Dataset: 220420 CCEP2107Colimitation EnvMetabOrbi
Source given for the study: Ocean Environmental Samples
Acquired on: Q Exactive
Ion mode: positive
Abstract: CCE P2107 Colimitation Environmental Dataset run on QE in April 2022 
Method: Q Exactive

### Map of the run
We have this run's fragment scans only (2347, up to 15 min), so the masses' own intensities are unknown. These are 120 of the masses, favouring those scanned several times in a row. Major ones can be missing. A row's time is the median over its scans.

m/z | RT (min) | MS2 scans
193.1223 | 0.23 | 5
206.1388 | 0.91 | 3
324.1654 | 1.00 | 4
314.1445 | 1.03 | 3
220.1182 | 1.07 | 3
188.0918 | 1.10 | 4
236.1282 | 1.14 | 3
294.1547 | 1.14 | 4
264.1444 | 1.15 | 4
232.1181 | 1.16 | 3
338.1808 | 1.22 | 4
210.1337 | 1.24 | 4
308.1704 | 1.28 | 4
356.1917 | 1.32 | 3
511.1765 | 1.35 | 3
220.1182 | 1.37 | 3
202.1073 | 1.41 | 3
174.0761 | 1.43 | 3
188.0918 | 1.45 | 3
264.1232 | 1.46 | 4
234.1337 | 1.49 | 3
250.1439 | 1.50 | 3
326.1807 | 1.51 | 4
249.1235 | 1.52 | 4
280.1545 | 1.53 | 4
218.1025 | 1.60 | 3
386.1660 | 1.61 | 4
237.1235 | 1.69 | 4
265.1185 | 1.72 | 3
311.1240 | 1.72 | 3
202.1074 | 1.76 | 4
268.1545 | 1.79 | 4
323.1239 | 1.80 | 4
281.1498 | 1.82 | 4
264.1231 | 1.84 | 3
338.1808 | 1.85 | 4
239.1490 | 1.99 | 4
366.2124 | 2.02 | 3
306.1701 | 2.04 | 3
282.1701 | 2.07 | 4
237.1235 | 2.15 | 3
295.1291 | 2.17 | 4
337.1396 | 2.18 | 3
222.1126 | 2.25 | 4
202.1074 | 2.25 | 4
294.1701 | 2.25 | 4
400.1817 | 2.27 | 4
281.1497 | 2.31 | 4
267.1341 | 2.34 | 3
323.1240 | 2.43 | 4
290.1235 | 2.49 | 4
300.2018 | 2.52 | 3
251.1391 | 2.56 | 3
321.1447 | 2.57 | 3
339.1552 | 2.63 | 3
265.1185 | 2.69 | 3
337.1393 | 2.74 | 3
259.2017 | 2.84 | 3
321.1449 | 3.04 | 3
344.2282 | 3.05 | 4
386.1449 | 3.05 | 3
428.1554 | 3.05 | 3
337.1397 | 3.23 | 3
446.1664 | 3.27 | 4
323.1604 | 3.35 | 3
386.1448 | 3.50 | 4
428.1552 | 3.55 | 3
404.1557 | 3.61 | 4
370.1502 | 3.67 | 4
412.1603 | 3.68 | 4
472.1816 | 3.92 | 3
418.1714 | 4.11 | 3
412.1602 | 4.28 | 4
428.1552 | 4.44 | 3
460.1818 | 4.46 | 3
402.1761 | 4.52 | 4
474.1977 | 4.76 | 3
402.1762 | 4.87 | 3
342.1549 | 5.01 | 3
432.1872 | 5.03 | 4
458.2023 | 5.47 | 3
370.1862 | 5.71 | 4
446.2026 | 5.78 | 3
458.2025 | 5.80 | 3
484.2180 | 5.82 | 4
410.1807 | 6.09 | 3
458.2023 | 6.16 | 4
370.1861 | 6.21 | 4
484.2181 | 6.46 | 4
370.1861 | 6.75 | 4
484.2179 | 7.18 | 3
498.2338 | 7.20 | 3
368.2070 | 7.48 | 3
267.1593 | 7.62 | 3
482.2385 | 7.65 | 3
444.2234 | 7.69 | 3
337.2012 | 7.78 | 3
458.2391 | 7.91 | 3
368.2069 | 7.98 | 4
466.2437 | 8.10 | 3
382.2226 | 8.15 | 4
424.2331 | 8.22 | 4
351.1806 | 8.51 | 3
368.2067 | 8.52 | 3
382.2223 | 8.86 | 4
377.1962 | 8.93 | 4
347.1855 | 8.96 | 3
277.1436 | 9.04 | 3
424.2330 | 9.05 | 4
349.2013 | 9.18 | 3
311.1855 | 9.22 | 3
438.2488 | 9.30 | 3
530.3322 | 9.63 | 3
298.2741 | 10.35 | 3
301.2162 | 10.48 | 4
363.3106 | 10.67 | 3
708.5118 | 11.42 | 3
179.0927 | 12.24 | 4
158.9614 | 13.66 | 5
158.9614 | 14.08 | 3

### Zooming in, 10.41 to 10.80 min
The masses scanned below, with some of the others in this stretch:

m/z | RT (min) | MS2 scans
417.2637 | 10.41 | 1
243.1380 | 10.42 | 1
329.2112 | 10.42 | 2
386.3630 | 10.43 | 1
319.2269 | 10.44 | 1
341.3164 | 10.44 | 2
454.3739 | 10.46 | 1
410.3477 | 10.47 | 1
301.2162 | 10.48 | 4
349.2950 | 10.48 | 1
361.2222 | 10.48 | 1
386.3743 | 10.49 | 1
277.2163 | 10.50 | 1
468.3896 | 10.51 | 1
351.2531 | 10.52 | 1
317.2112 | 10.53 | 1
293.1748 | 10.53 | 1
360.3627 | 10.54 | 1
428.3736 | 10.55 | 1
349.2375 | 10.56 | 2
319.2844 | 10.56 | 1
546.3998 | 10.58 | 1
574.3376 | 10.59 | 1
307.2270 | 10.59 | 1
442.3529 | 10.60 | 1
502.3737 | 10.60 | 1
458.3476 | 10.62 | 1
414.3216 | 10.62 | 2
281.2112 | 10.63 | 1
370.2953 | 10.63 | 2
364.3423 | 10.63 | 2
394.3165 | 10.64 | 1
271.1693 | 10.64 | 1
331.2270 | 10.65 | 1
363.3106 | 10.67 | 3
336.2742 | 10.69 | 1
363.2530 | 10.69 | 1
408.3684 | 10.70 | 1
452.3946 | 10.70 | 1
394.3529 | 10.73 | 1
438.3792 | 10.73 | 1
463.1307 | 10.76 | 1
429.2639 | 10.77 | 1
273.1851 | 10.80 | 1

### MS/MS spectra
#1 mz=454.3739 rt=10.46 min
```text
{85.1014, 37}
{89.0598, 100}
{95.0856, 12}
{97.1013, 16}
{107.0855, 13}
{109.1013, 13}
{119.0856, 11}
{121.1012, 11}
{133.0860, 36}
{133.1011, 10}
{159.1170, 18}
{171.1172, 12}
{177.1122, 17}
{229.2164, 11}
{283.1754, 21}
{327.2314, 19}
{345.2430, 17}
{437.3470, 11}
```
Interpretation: C23H52NO7+; most likely C23H48O7 as [M+NH4]+. No structure assigned. Estimated probability 0.88. Likely class: Organooxygen compounds. This scan alone may not settle the call.
Peak formulas, by exact mass: 85.1014 C6H13+; 89.0598 C4H9O2+; 95.0856 C7H11+; 97.1013 C7H13+; 107.0855 C8H11+; 109.1013 C8H13+; 119.0856 C9H11+; 121.1012 C9H13+; 133.0860 C6H13O3+; 133.1011 C10H13+; 159.1170 C12H15+; 171.1172 C13H15+; 177.1122 C8H17O4+; 229.2164 C14H29O2+; 283.1754 C12H27O7+; 437.3470 C23H49O7+ loss of NH3

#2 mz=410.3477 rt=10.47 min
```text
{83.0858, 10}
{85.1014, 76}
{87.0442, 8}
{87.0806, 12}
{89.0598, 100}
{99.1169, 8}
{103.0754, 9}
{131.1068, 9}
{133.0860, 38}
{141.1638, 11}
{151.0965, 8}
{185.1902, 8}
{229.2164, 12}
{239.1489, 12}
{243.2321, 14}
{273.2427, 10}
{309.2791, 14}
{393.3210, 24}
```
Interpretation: Tentatively 2-[2-[2-[2-(2-undecoxyethoxy)ethoxy]ethoxy]ethoxy]ethanol, CCCCCCCCCCCOCCOCCOCCOCCOCCO or a related isomer (C21H44O6, [M+NH4]+). Estimated probability 0.50. Likely class: Organooxygen compounds.
Peak formulas, by exact mass: 83.0858 C6H11+; 85.1014 C6H13+; 87.0442 C4H7O2+; 87.0806 C5H11O+; 99.1169 C7H15+; 103.0754 C5H11O2+; 131.1068 C7H15O2+; 141.1638 C10H21+; 151.0965 C6H15O4+; 185.1902 C12H25O+; 239.1489 C10H23O6+; 309.2791 C20H37O2+; 393.3210 C21H45O6+ loss of NH3

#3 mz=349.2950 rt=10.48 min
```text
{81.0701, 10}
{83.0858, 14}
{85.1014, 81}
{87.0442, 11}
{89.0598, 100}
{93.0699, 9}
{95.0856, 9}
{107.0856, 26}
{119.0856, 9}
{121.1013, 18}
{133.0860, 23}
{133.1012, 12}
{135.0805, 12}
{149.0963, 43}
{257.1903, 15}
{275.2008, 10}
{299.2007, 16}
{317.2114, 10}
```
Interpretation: Tentative composition C19H41O5+. Estimated probability 0.56.
Peak formulas, by exact mass: 81.0701 C6H9+; 83.0858 C6H11+; 85.1014 C6H13+; 87.0442 C4H7O2+; 93.0699 C7H9+; 95.0856 C7H11+; 107.0856 C8H11+; 119.0856 C9H11+; 121.1013 C9H13+; 133.1012 C10H13+; 135.0805 C9H11O+; 149.0963 C10H13O+

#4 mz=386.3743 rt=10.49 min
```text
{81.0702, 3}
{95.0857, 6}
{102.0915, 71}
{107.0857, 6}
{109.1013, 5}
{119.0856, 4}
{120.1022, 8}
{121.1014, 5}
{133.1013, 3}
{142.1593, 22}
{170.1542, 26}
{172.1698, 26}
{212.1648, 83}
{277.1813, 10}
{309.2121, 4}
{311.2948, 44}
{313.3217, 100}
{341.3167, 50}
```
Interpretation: Tentative composition C22H48N3O2+. This scan alone may not settle the call. Estimated probability 0.83.
Peak formulas, by exact mass: 95.0857 C7H11+; 102.0915 C5H12NO+; 107.0857 C8H11+; 109.1013 C8H13+; 120.1022 C5H14NO2+; 121.1014 C9H13+; 142.1593 C9H20N+; 170.1542 C10H20NO+; 172.1698 C10H22NO+; 212.1648 C12H22NO2+; 311.2948 C20H39O2+ loss of C2H9N3; 313.3217 C19H41N2O+ loss of C3H7NO; 341.3167 C20H41N2O2+ loss of C2H7N

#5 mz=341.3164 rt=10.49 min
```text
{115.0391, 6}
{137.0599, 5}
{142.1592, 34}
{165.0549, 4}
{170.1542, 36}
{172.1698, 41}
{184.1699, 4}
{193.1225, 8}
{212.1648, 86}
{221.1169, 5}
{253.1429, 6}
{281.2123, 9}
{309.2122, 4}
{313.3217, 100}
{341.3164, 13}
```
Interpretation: C20H41N2O2+; most likely C20H40N2O2 as [M+H]+. No structure assigned. Estimated probability 0.80.
Peak formulas, by exact mass: 137.0599 C8H9O2+; 142.1592 C9H20N+; 170.1542 C10H20NO+; 172.1698 C10H22NO+; 212.1648 C12H22NO2+; 313.3217 C19H41N2O+ loss of CO; 341.3164 precursor

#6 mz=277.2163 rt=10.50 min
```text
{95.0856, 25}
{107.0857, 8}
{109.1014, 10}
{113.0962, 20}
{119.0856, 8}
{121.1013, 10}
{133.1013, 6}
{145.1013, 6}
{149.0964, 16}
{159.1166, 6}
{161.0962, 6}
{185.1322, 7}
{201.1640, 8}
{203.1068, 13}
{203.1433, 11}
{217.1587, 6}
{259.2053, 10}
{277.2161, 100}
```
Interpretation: Composition C18H29O2+; not identified further. Estimated probability 1.00.
Peak formulas, by exact mass: 95.0856 C7H11+; 107.0857 C8H11+; 109.1014 C8H13+; 113.0962 C7H13O+; 119.0856 C9H11+; 121.1013 C9H13+; 133.1013 C10H13+; 145.1013 C11H13+; 149.0964 C10H13O+; 159.1166 C12H15+; 161.0962 C11H13O+; 201.1640 C15H21+ loss of C3H8O2; 203.1433 C14H19O+ loss of C4H10O; 217.1587 C15H21O+ loss of C3H8O; 259.2053 C18H27O+ loss of H2O; 277.2161 precursor

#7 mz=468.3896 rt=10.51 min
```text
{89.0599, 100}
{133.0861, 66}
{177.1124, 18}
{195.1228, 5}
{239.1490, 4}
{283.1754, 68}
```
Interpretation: C24H54NO7+; most likely C24H50O7 as [M+NH4]+. No structure assigned. Estimated probability 0.84. Likely class: Organooxygen compounds.
Peak formulas, by exact mass: 195.1228 C8H19O5+; 239.1490 C10H23O6+; 283.1754 C12H27O7+
Chance of each structure for C24H50O7 [M+NH4]+: Hexaethylene glycol monododecyl ether, CCCCCCCCCCCCOCCOCCOCCOCCOCCOCCO (29%); CCCCCCCCCCC(C)OCCOCCOCCOCCOCCOCCO (in silico) (5%); not listed (66%)

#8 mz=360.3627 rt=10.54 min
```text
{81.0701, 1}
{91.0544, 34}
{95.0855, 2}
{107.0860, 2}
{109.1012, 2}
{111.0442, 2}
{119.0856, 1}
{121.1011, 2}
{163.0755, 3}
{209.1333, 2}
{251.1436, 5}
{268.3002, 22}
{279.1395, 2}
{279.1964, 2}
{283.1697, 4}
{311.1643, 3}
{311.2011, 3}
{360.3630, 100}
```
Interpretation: Composition C25H46N+; not identified further. Estimated probability 0.99. Likely class: Benzene and substituted derivatives.
Peak formulas, by exact mass: 91.0544 C7H7+; 95.0855 C7H11+; 107.0860 C8H11+; 109.1012 C8H13+; 119.0856 C9H11+; 121.1011 C9H13+; 268.3002 C18H38N+ loss of C7H8; 360.3630 precursor

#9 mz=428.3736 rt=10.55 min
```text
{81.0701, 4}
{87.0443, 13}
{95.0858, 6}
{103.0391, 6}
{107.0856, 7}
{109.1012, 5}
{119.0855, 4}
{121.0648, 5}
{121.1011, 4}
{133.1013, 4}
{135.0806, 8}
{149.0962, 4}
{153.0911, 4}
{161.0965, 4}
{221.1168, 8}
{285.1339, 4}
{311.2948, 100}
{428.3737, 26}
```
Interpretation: Tentative composition C25H50NO4+. Estimated probability 0.80.
Peak formulas, by exact mass: 81.0701 C6H9+; 87.0443 C4H7O2+; 95.0858 C7H11+; 103.0391 C4H7O3+; 107.0856 C8H11+; 109.1012 C8H13+; 121.0648 C8H9O+; 121.1011 C9H13+; 135.0806 C9H11O+; 149.0962 C10H13O+; 153.0911 C9H13O2+; 311.2948 C20H39O2+; 428.3737 precursor

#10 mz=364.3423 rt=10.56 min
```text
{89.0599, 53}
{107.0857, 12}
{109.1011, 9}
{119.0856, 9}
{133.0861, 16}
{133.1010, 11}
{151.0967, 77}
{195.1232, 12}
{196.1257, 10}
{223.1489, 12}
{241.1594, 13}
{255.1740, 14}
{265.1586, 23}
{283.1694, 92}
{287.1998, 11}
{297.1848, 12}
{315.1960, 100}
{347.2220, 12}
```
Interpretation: Tentative composition C20H46NO4+. This scan alone may not settle the call. Some main peaks are unassigned, so the spectrum may be mixed.

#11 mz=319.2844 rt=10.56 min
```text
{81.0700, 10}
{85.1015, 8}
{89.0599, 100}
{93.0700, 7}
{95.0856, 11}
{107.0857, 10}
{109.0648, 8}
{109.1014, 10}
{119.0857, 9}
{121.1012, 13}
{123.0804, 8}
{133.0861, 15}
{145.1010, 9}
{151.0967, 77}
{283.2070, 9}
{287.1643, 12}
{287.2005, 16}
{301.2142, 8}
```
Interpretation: C18H39O4+; most likely C18H38O4 as [M+H]+. No structure assigned. This scan alone may not settle the call. Estimated probability 0.71.
Peak formulas, by exact mass: 81.0700 C6H9+; 85.1015 C6H13+; 93.0700 C7H9+; 95.0856 C7H11+; 107.0857 C8H11+; 109.0648 C7H9O+; 109.1014 C8H13+; 119.0857 C9H11+; 121.1012 C9H13+; 123.0804 C8H11O+; 151.0967 C6H15O4+
Chance of each structure for C18H38O4 [M+H]+: Triethylene Glycol Monododecyl Ether, CCCCCCCCCCCCOCCOCCOCCO (15%); not listed (85%)

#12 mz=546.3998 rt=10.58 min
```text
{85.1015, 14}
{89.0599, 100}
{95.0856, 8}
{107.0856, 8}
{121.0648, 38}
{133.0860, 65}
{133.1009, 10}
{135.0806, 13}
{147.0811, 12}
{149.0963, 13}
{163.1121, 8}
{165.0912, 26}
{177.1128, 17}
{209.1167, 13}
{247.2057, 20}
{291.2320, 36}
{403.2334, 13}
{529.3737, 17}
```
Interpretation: Tentatively CCCCCCCCCc1ccc(OCCOCCOCCOCCOCCOCCOCCO)cc1 or a related isomer (C29H52O8, [M+NH4]+). Estimated probability 0.52.
Peak formulas, by exact mass: 85.1015 C6H13+; 95.0856 C7H11+; 107.0856 C8H11+; 121.0648 C8H9O+; 133.1009 C10H13+; 135.0806 C9H11O+; 147.0811 C10H11O+; 149.0963 C10H13O+; 163.1121 C11H15O+; 165.0912 C10H13O2+; 209.1167 C12H17O3+; 247.2057 C17H27O+; 291.2320 C19H31O2+; 403.2334 C20H35O8+; 529.3737 C29H53O8+ loss of NH3
Chance of each structure for C29H52O8 [M+NH4]+: CCCCCCCCCc1ccc(OCCOCCOCCOCCOCCOCCOCCO)cc1 (23%); CCCCCCC(C)(C)c1ccc(OCCOCCOCCOCCOCCOCCOCCO)cc1 (11%); CCCCCCCCCc1ccccc1OCCOCCOCCOCCOCCOCCOCCO (5%); CCC(C)CCC(CC)c1ccc(OCCOCCOCCOCCOCCOCCOCCO)cc1 (4%); not listed (57%)

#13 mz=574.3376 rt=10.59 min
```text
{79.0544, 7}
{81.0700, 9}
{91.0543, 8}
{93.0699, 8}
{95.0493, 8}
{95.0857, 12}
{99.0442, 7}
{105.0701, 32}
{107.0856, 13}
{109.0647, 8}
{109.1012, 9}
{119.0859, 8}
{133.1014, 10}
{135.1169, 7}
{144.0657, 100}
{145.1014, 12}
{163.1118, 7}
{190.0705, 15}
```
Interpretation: Composition C32H48NO8+; not identified further. Estimated probability 0.91.
Peak formulas, by exact mass: 79.0544 C6H7+; 81.0700 C6H9+; 91.0543 C7H7+; 93.0699 C7H9+; 95.0493 C6H7O+; 95.0857 C7H11+; 99.0442 C5H7O2+; 105.0701 C8H9+; 107.0856 C8H11+; 109.0647 C7H9O+; 109.1012 C8H13+; 119.0859 C9H11+; 133.1014 C10H13+; 135.1169 C10H15+; 144.0657 C6H10NO3+; 145.1014 C11H13+; 163.1118 C11H15O+; 190.0705 C7H12NO5+

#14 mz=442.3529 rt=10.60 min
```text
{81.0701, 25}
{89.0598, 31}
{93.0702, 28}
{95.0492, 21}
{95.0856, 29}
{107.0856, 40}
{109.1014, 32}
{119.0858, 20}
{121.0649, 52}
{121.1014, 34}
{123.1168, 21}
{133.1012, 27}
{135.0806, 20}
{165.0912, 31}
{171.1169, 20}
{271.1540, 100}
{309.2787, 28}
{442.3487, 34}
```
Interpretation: Composition C25H48NO5+; not identified further. Estimated probability 1.00.
Peak formulas, by exact mass: 81.0701 C6H9+; 93.0702 C7H9+; 95.0492 C6H7O+; 95.0856 C7H11+; 107.0856 C8H11+; 109.1014 C8H13+; 119.0858 C9H11+; 121.0649 C8H9O+; 121.1014 C9H13+; 123.1168 C9H15+; 133.1012 C10H13+; 135.0806 C9H11O+; 165.0912 C10H13O2+; 171.1169 C13H15+; 271.1540 C14H23O5+; 309.2787 C20H37O2+; 442.3487 precursor

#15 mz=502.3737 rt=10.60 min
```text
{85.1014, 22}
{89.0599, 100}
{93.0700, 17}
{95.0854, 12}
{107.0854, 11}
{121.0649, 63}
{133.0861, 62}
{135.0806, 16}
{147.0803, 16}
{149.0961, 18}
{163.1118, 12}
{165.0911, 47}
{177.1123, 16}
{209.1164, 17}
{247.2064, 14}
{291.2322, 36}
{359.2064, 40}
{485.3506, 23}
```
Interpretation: C27H52NO7+; most likely C27H48O7 as [M+NH4]+. No structure assigned. Estimated probability 0.97. Likely class: Benzene and substituted derivatives.
Peak formulas, by exact mass: 85.1014 C6H13+; 93.0700 C7H9+; 95.0854 C7H11+; 107.0854 C8H11+; 121.0649 C8H9O+; 135.0806 C9H11O+; 147.0803 C10H11O+; 149.0961 C10H13O+; 163.1118 C11H15O+; 165.0911 C10H13O2+; 247.2064 C17H27O+; 359.2064 C18H31O7+
Chance of each structure for C27H48O7 [M+NH4]+: CCCCCCC(C)(C)c1ccc(OCCOCCOCCOCCOCCOCCO)cc1 (21%); CCCCCCCCCc1ccc(OCCOCCOCCOCCOCCOCCO)cc1 (14%); not listed (65%)

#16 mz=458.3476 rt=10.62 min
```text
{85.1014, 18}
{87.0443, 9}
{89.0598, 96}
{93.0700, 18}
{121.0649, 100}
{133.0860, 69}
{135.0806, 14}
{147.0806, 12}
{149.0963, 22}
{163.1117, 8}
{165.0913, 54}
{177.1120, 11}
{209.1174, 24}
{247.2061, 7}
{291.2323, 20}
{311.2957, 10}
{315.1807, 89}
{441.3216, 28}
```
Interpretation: C25H48NO6+; most likely C25H44O6 as [M+NH4]+. No structure assigned. Estimated probability 0.98. Likely class: Benzene and substituted derivatives.
Peak formulas, by exact mass: 85.1014 C6H13+; 87.0443 C4H7O2+; 93.0700 C7H9+; 121.0649 C8H9O+; 135.0806 C9H11O+; 147.0806 C10H11O+; 149.0963 C10H13O+; 163.1117 C11H15O+; 165.0913 C10H13O2+; 209.1174 C12H17O3+; 247.2061 C17H27O+; 311.2957 C20H39O2+; 315.1807 C16H27O6+; 441.3216 C25H45O6+ loss of NH3
Chance of each structure for C25H44O6 [M+NH4]+: CCCCCCC(C)(C)c1ccc(OCCOCCOCCOCCOCCO)cc1 (28%); CCCCCCCCCc1ccc(OCCOCCOCCOCCOCCO)cc1 (14%); not listed (58%)

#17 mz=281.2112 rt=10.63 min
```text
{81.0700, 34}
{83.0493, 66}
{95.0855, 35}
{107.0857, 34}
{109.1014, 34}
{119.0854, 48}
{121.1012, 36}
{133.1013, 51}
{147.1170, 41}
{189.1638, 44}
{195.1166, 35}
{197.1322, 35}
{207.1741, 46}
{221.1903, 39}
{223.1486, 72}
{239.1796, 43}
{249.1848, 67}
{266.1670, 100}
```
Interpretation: Tentative composition C17H29O3+. Estimated probability 0.72.
Peak formulas, by exact mass: 81.0700 C6H9+; 83.0493 C5H7O+; 95.0855 C7H11+; 107.0857 C8H11+; 109.1014 C8H13+; 119.0854 C9H11+; 121.1012 C9H13+; 133.1013 C10H13+; 147.1170 C11H15+; 189.1638 C14H21+ loss of C3H8O3; 197.1322 C15H17+; 207.1741 C14H23O+ loss of C3H6O2; 221.1903 C15H25O+ loss of C2H4O2; 249.1848 C16H25O2+ loss of CH4O

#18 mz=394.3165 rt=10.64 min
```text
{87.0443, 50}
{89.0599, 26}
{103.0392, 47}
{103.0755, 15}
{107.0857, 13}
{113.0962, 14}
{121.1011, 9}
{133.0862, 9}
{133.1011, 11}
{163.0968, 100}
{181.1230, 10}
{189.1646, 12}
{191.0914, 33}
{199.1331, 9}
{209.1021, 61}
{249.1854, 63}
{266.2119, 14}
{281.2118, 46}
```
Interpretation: C20H44NO6+; most likely C20H40O6 as [M+NH4]+. No structure assigned. This scan alone may not settle the call. Estimated probability 0.91.
Peak formulas, by exact mass: 87.0443 C4H7O2+; 89.0599 C4H9O2+; 103.0392 C4H7O3+; 103.0755 C5H11O2+; 107.0857 C8H11+; 113.0962 C7H13O+; 121.1011 C9H13+; 133.0862 C6H13O3+; 133.1011 C10H13+; 163.0968 C7H15O4+; 181.1230 C11H17O2+; 189.1646 C14H21+; 191.0914 C8H15O5+; 199.1331 C11H19O3+; 209.1021 C8H17O6+; 281.2118 C17H29O3+

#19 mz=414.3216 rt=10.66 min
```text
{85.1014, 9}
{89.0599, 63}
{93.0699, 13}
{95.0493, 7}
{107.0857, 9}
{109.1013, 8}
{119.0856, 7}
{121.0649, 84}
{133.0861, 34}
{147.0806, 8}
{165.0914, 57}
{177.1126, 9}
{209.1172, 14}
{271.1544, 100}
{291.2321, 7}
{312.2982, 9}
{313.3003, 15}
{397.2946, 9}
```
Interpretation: C23H44NO5+; most likely C23H40O5 as [M+NH4]+. No structure assigned. Estimated probability 0.97.
Peak formulas, by exact mass: 85.1014 C6H13+; 93.0699 C7H9+; 95.0493 C6H7O+; 107.0857 C8H11+; 109.1013 C8H13+; 119.0856 C9H11+; 121.0649 C8H9O+; 147.0806 C10H11O+; 165.0914 C10H13O2+; 209.1172 C12H17O3+; 271.1544 C14H23O5+; 397.2946 C23H41O5+ loss of NH3

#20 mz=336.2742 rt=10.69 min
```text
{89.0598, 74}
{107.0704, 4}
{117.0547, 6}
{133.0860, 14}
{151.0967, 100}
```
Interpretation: Composition C17H38NO5+; not identified further. Estimated probability 0.99. Likely class: Carboxylic acids and derivatives.
Peak formulas, by exact mass: 107.0704 C4H11O3+; 117.0547 C5H9O3+; 151.0967 C6H15O4+

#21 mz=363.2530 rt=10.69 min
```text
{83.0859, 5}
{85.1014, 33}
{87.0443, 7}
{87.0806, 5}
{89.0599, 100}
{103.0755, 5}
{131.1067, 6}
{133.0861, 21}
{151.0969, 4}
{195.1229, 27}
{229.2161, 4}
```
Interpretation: Tentative composition C22H35O4+. Another ion of the same compound would help confirm this. Estimated probability 0.66.
Peak formulas, by exact mass: 83.0859 C6H11+; 85.1014 C6H13+; 87.0443 C4H7O2+; 87.0806 C5H11O+; 103.0755 C5H11O2+; 131.1067 C7H15O2+; 151.0969 C6H15O4+; 229.2161 C14H29O2+

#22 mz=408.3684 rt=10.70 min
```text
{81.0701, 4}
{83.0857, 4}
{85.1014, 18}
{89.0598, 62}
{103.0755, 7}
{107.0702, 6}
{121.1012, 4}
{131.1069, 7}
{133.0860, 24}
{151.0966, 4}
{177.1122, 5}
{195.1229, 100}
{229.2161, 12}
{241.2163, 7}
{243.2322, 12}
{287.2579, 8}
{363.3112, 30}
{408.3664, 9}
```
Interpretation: C22H50NO5+; most likely C22H46O5 as [M+NH4]+. No structure assigned. Estimated probability 0.91.
Peak formulas, by exact mass: 81.0701 C6H9+; 85.1014 C6H13+; 103.0755 C5H11O2+; 107.0702 C4H11O3+; 131.1069 C7H15O2+; 195.1229 C8H19O5+; 363.3112 C20H43O5+ loss of C2H7N; 408.3664 precursor
Chance of each structure for C22H46O5 [M+NH4]+: 2-[2-[2-(2-tetradecoxyethoxy)ethoxy]ethoxy]ethanol, CCCCCCCCCCCCCCOCCOCCOCCOCCO (23%); not listed (77%)

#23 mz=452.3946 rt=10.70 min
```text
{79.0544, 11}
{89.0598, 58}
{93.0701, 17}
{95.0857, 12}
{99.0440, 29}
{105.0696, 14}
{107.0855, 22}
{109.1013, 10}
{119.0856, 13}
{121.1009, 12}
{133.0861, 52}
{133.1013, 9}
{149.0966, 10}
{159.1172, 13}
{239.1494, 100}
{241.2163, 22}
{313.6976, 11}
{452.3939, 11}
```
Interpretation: Tentative composition C24H54NO6+. Estimated probability 0.57.
Peak formulas, by exact mass: 79.0544 C6H7+; 93.0701 C7H9+; 95.0857 C7H11+; 99.0440 C5H7O2+; 105.0696 C8H9+; 107.0855 C8H11+; 109.1013 C8H13+; 119.0856 C9H11+; 121.1009 C9H13+; 133.1013 C10H13+; 149.0966 C10H13O+; 159.1172 C12H15+; 239.1494 C10H23O6+; 241.2163 C15H29O2+; 452.3939 precursor
Chance of each structure for C24H50O6 [M+NH4]+: CCCCCCCCCCCCCCOCCOCCOCCOCCOCCO (34%); not listed (66%)

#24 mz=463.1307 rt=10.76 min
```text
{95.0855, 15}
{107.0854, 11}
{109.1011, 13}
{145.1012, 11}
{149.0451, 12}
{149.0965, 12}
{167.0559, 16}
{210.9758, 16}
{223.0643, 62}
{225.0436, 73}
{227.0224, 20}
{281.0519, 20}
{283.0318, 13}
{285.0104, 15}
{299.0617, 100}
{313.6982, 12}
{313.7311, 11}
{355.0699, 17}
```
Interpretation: Fragments with one fitting formula: 149.0965 C10H13O+, 145.1012 C11H13+, 109.1011 C8H13+, 107.0854 C8H11+, 95.0855 C7H11+. Formula: undetermined. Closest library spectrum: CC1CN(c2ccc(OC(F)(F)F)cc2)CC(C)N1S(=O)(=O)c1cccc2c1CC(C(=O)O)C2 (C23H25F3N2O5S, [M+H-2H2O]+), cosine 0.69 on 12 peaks; too weak to name it.

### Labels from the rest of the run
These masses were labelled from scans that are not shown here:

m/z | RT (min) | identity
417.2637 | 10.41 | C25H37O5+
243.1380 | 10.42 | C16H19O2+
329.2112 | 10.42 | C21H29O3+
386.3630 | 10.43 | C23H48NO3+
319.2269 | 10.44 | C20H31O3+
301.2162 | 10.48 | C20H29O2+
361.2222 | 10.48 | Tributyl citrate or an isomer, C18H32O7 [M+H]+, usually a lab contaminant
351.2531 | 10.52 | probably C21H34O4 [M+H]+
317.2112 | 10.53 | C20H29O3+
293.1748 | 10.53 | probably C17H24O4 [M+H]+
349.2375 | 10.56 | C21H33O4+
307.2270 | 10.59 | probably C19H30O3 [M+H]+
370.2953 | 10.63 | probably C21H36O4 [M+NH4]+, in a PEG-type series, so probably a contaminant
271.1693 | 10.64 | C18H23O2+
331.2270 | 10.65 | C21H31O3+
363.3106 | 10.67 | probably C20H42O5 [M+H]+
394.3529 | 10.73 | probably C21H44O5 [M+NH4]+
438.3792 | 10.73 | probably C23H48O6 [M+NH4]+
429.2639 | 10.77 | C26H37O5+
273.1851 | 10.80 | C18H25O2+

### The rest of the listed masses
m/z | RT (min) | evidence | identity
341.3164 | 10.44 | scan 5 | probably C20H40N2O2 [M+H]+
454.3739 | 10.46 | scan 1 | probably C23H48O7 [M+NH4]+
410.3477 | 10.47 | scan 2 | tentatively 2-[2-[2-[2-(2-undecoxyethoxy)ethoxy]ethoxy]ethoxy]ethanol or an isomer, C21H44O6 [M+NH4]+, usually a lab contaminant
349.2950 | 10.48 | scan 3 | tentatively C19H41O5+
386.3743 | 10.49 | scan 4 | tentatively C22H48N3O2+
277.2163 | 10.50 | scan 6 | C18H29O2+
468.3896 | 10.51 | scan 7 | probably C24H50O7 [M+NH4]+
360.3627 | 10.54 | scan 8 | C25H46N+
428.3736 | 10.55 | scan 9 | tentatively C25H50NO4+
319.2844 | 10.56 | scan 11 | probably C18H38O4 [M+H]+
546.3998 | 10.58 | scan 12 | tentatively CCCCCCCCCc1ccc(OCCOCCOCCOCCOCCOCCOCCO)cc1 or an isomer, C29H52O8 [M+NH4]+, usually a lab contaminant
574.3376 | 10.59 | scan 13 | C32H48NO8+
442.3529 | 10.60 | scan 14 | C25H48NO5+
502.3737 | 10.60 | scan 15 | probably C27H48O7 [M+NH4]+, in a PEG-type series, so probably a contaminant
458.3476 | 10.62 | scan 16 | probably C25H44O6 [M+NH4]+, in a PEG-type series, so probably a contaminant
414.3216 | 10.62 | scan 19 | probably C23H40O5 [M+NH4]+, in a PEG-type series, so probably a contaminant
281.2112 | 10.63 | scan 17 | tentatively C17H29O3+
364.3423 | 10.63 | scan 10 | tentatively C20H46NO4+ (the spectrum may be mixed)
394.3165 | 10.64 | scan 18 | probably C20H40O6 [M+NH4]+
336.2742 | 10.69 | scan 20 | C17H38NO5+
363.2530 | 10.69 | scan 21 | tentatively C22H35O4+
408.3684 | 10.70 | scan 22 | probably C22H46O5 [M+NH4]+
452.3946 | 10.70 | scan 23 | tentatively C24H54NO6+
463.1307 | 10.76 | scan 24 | unassigned